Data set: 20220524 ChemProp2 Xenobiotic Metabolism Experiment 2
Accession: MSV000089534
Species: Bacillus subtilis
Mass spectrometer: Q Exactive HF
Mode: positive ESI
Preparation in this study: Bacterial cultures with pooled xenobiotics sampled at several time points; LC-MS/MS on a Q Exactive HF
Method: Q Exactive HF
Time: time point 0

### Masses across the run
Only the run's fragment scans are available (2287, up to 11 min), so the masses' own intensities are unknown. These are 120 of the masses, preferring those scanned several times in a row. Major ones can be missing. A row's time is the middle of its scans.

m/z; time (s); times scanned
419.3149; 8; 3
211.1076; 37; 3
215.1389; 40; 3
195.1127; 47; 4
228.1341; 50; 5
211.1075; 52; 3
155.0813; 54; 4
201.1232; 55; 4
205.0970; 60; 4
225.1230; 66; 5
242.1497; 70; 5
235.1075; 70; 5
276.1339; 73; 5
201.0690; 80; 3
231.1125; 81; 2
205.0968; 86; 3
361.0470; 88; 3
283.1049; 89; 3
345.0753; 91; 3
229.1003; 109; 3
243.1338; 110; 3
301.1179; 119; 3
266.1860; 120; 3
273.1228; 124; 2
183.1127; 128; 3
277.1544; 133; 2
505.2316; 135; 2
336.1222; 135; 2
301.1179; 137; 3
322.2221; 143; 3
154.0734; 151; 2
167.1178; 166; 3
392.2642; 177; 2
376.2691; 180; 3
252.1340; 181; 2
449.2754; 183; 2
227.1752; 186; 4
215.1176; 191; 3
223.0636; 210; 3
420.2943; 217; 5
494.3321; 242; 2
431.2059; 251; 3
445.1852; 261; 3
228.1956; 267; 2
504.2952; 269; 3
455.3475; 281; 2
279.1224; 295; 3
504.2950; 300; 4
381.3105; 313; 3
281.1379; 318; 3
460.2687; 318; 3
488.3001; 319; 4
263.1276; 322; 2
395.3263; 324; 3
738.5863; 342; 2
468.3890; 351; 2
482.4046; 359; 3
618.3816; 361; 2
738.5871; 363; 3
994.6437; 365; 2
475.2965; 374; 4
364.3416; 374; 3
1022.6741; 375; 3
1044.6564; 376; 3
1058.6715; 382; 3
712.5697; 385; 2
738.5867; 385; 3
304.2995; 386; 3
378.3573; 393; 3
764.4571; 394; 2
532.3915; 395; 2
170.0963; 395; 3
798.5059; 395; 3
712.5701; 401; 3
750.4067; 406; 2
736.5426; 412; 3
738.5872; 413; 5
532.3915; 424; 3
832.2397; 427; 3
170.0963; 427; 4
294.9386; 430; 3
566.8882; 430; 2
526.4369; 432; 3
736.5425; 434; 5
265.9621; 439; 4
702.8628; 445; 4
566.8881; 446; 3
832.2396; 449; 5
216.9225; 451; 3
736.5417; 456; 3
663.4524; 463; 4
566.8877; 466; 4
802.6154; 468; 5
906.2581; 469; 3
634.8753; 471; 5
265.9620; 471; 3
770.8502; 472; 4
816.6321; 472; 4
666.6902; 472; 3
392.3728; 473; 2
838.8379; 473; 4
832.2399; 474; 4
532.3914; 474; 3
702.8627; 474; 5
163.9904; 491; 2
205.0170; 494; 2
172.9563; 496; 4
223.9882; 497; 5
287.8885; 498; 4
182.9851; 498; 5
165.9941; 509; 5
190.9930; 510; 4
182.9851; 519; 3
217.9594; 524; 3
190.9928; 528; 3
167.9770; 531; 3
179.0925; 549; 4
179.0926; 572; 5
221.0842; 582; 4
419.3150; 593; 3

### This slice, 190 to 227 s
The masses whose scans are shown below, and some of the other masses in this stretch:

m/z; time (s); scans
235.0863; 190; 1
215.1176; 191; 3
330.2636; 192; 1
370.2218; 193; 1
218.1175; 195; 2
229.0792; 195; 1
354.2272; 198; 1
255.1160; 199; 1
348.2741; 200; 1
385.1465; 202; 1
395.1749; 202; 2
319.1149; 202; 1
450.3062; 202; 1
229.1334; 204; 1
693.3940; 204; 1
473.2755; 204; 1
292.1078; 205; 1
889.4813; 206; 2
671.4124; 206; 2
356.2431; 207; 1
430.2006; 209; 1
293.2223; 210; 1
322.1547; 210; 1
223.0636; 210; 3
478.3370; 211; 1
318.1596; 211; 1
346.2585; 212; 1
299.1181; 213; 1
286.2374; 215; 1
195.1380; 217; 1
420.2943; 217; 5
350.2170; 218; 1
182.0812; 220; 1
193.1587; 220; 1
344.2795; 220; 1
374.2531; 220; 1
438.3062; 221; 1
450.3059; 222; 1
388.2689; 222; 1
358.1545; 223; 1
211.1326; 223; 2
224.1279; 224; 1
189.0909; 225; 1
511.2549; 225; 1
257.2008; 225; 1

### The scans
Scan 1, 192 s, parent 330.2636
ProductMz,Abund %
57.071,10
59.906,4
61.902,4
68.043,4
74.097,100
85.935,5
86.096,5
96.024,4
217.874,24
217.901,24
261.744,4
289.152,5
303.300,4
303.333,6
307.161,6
Tentative composition C18H36NO4+. This scan alone may not settle the call.
Fragment ions: 86.096 C5H12N+; 74.097 C4H12N+; 57.071 C4H9+

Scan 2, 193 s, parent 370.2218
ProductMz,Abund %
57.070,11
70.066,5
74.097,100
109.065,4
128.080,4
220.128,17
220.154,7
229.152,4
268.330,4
Tentative composition C19H32NO6+. This scan alone may not settle the call.
Fragment ions: 220.154 C10H22NO4+; 74.097 C4H12N+; 70.066 C4H8N+; 57.070 C4H9+

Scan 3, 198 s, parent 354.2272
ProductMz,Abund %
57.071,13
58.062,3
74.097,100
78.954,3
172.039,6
Tentative composition C19H32NO5+.
Fragment ions: 172.039 C10H6NO2+; 74.097 C4H12N+; 57.071 C4H9+

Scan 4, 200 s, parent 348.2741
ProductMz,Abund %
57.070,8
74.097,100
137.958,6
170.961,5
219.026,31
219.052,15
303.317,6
Tentative composition C18H38NO5+.
Fragment ions: 74.097 C4H12N+; 57.070 C4H9+

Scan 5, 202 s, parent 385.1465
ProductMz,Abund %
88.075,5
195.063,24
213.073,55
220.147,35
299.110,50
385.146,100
Ion C16H26NaO9+, likely [M+Na]+ of C16H26O9; structure open.
Fragment ions: 385.146 precursor; 299.110 C12H20NaO7+ loss of C4H6O2; 220.147 C14H20O2+•; 213.073 C8H14NaO5+; 195.063 C8H12NaO4+

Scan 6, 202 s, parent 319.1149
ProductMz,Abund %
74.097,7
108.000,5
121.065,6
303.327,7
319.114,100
Composition C15H20NaO6+; not identified further. This ion alone may not settle the call.

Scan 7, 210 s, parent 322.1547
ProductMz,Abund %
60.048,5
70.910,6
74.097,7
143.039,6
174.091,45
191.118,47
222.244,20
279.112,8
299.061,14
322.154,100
Ion C19H20N3O2+, likely [M+H]+ of C19H19N3O2; structure open.
Fragment ions: 322.154 precursor; 279.112 C17H15N2O2+ loss of C2H5N; 191.118 C11H15N2O+; 174.091 C11H12NO+; 74.097 C4H12N+

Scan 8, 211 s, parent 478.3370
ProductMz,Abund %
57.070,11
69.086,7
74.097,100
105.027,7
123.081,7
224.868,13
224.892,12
Small ions: 123.081 C8H11O+, 74.097 C4H12N+. Formula candidates: C24H48NO8+ 0.29.

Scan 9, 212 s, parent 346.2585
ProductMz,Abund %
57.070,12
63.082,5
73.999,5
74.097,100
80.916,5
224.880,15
Tentative composition C18H36NO5+.
Fragment ions: 74.097 C4H12N+; 57.070 C4H9+

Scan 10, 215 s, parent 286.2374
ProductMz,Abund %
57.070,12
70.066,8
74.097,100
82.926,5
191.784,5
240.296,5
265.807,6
Ion C16H32NO3+, likely [M+H]+ of C16H31NO3; structure open.
Fragment ions: 74.097 C4H12N+; 70.066 C4H8N+; 57.070 C4H9+

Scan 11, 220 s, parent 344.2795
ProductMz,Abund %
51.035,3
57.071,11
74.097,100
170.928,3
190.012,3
Composition C19H38NO4+; not identified further.
Fragment ions: 74.097 C4H12N+; 57.071 C4H9+

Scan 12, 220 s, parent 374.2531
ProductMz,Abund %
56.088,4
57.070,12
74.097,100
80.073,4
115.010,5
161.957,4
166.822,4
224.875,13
Small ions: 74.097 C4H12N+. Formula candidates: C19H36NO6+ 0.26.

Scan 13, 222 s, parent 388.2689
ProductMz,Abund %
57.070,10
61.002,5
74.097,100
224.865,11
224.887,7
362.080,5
Formula candidates: C20H38NO6+ 0.55. Under C20H38NO6+: assigned ions: 74.097 C4H12N+, 57.070 C4H9+.

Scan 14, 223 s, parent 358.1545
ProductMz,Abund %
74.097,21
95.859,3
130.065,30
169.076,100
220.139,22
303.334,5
Formula candidates: C22H20N3O2+ 0.78. If right, neutral C22H19N3O2, [M+H]+. Under C22H20N3O2+: peaks explained: 169.076 C11H9N2+, 130.065 C9H8N+.

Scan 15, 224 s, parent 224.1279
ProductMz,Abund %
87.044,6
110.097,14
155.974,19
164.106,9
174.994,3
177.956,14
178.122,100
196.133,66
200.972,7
Composition C12H18NO3+; not identified further.
Fragment ions: 196.133 C11H18NO2+ loss of CO; 178.122 C11H16NO+ loss of CH2O2; 110.097 C7H12N+; 87.044 C4H7O2+

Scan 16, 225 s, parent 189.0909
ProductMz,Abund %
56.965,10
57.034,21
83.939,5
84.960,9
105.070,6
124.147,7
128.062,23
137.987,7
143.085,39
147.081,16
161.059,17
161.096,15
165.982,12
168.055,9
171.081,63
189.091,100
Ion C12H13O2+, likely [M+H]+ of C12H12O2; structure open.
Fragment ions: 189.091 precursor; 171.081 C12H11O+ loss of H2O; 161.096 C11H13O+ loss of CO; 161.059 C10H9O2+ loss of C2H4; 147.081 C10H11O+ loss of C2H2O; 143.085 C11H11+ loss of CH2O2; 128.062 C10H8+•; 105.070 C8H9+ loss of C4H4O2; 57.034 C3H5O+

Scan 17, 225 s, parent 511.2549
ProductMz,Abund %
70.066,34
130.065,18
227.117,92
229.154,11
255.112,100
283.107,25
Ion C27H35N4O6+, likely [M+H]+ of C27H34N4O6; structure open.
Fragment ions: 283.107 C16H15N2O3+; 255.112 C15H15N2O2+; 229.154 C11H21N2O3+; 227.117 C14H15N2O+; 130.065 C9H8N+; 70.066 C4H8N+

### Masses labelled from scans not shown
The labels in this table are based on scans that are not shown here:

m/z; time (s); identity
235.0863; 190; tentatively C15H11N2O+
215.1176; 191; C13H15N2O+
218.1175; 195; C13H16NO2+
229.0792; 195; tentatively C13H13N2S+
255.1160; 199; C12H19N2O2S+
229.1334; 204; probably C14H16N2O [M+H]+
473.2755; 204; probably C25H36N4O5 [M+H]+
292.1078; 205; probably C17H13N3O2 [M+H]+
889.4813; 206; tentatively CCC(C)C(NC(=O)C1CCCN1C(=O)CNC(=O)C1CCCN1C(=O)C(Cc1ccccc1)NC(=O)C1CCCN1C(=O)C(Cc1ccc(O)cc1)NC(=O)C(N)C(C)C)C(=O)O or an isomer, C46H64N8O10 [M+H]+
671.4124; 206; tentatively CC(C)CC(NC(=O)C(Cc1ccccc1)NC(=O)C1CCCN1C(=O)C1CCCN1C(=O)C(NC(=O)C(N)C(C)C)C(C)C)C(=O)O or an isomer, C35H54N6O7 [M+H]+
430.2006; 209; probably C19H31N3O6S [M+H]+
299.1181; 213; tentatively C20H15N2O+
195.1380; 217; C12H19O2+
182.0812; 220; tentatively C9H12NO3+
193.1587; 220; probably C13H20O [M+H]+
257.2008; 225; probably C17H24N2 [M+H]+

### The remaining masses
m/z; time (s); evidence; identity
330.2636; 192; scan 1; tentatively C18H36NO4+
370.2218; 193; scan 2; tentatively C19H32NO6+
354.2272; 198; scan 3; tentatively C19H32NO5+
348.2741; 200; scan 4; tentatively C18H38NO5+
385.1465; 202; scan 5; probably C16H26O9 [M+Na]+
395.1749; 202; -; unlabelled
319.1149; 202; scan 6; probably C15H20NaO6+
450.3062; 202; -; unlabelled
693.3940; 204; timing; probably [M+Na]+ of the molecule that gives 671.4124 (C35H54N6O7)
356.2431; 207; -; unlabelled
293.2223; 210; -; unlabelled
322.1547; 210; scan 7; probably C19H19N3O2 [M+H]+
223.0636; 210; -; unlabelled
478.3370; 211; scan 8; unlabelled
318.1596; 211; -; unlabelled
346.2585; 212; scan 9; tentatively C18H36NO5+
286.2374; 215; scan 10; probably C16H31NO3 [M+H]+
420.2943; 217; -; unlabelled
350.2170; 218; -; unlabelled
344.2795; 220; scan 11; C19H38NO4+
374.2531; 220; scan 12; unlabelled
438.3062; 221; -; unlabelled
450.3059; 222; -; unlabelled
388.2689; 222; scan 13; unlabelled
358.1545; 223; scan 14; unlabelled
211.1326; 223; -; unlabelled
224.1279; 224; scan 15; C12H18NO3+
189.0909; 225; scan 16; probably C12H12O2 [M+H]+
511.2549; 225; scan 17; probably C27H34N4O6 [M+H]+

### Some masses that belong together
- At 206 s, 2 masses probably come from one molecule, tentatively CC(C)CC(NC(=O)C(Cc1ccccc1)NC(=O)C1CCCN1C(=O)C1CCCN1C(=O)C(NC(=O)C(N)C(C)C)C(C)C)C(=O)O or an isomer (C35H54N6O7): 671.4124 [M+H]+ and 693.3940 [M+Na]+.